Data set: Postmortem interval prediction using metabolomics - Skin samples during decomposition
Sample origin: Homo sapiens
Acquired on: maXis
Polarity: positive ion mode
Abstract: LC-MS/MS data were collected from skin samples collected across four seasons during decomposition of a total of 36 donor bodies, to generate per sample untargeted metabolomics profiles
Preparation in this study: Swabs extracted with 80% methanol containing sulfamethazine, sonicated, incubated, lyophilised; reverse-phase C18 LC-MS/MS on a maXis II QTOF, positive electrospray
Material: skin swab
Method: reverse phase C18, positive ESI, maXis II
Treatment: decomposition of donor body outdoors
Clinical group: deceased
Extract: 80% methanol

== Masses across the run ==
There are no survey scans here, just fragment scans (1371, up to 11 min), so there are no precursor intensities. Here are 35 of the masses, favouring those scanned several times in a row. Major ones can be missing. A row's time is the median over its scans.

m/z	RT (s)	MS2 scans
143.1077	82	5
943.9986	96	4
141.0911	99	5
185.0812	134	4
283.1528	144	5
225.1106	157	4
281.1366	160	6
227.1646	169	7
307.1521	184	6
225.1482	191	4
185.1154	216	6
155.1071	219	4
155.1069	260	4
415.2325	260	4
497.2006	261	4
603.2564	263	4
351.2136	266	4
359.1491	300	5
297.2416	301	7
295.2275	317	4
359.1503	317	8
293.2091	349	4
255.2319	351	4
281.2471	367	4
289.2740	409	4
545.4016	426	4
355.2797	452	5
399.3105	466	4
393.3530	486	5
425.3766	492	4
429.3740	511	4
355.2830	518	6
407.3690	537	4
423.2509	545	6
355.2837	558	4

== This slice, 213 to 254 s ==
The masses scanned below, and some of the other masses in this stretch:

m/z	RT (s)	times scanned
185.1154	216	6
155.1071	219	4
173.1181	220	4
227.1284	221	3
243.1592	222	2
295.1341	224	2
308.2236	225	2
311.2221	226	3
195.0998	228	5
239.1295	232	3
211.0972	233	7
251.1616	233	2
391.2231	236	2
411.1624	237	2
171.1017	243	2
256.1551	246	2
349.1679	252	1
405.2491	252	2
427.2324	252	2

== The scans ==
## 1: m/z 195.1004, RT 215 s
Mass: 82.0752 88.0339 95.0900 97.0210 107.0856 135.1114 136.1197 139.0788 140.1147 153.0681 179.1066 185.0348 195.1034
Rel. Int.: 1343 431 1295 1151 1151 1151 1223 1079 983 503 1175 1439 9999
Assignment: Best ion formula, uncertain: C11H15O3+. A better scan would help confirm this.

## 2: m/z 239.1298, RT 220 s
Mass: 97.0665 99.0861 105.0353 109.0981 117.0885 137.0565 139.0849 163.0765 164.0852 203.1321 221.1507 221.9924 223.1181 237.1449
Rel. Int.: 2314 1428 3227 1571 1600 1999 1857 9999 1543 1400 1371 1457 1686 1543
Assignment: Ion formula C13H19O4+; adduct and structure open. A better scan would help confirm this.

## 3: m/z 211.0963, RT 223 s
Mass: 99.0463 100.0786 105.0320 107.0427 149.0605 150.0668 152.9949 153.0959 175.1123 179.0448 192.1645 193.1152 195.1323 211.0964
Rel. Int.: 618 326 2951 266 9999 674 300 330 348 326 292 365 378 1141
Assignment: [M+H]+ of C11H14O4, probably 2-(2-Hydroxyethoxy)ethyl benzoate, O=C(OCCOCCO)c1ccccc1. A better scan would help confirm this. Estimated probability 0.77.
Chance of each structure for C11H14O4 [M+H]+: 2-(2-Hydroxyethoxy)ethyl benzoate, O=C(OCCOCCO)c1ccccc1 0.77; not listed 0.23
Peaks: 105.0320 = C7H5O+ benzoyl; 149.0605 = C9H9O2+ (*CCOC(=O)c1ccccc1); 211.0964 = C11H15O4+ precursor

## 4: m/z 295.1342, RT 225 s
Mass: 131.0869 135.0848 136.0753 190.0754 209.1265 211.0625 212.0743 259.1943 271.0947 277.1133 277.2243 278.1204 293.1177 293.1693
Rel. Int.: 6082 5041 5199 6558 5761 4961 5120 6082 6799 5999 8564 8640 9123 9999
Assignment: Best ion formula, uncertain: C19H19O3+. A better scan would help confirm this. Much of the strong signal is not assigned to this ion.

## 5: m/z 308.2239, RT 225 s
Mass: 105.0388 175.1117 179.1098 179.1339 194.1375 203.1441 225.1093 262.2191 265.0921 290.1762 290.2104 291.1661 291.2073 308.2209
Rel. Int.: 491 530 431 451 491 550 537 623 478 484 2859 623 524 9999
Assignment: Best ion formula, uncertain: C18H30NO3+. A better scan would help confirm this.

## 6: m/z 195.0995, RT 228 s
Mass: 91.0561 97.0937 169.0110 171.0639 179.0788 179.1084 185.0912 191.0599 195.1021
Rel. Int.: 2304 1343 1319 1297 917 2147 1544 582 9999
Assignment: Ion formula C11H15O3+; adduct and structure open. A better scan would help confirm this.

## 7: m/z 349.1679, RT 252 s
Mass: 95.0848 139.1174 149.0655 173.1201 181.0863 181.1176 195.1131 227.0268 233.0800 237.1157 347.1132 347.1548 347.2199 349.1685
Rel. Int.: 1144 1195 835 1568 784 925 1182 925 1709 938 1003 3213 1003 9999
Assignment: No annotation.

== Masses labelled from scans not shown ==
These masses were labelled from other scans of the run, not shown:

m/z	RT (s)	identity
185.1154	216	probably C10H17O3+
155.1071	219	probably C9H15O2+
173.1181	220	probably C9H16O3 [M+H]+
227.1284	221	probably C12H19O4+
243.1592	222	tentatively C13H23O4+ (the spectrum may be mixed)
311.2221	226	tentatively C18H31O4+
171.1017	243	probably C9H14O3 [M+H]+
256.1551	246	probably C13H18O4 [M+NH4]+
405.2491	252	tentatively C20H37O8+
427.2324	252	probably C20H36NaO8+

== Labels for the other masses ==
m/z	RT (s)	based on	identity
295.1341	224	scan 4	tentatively C19H19O3+ (the spectrum may be mixed)
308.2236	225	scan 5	tentatively C18H30NO3+
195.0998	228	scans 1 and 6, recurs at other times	tentatively C11H15O3+ (perhaps background, or a peak's tail)
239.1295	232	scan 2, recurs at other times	probably C13H19O4+ (perhaps background, or a peak's tail)
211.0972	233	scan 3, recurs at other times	likely 2-(2-Hydroxyethoxy)ethyl benzoate, C11H14O4 [M+H]+, usually a lab contaminant (perhaps background, or a peak's tail)
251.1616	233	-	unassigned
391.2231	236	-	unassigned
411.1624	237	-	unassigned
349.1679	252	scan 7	unassigned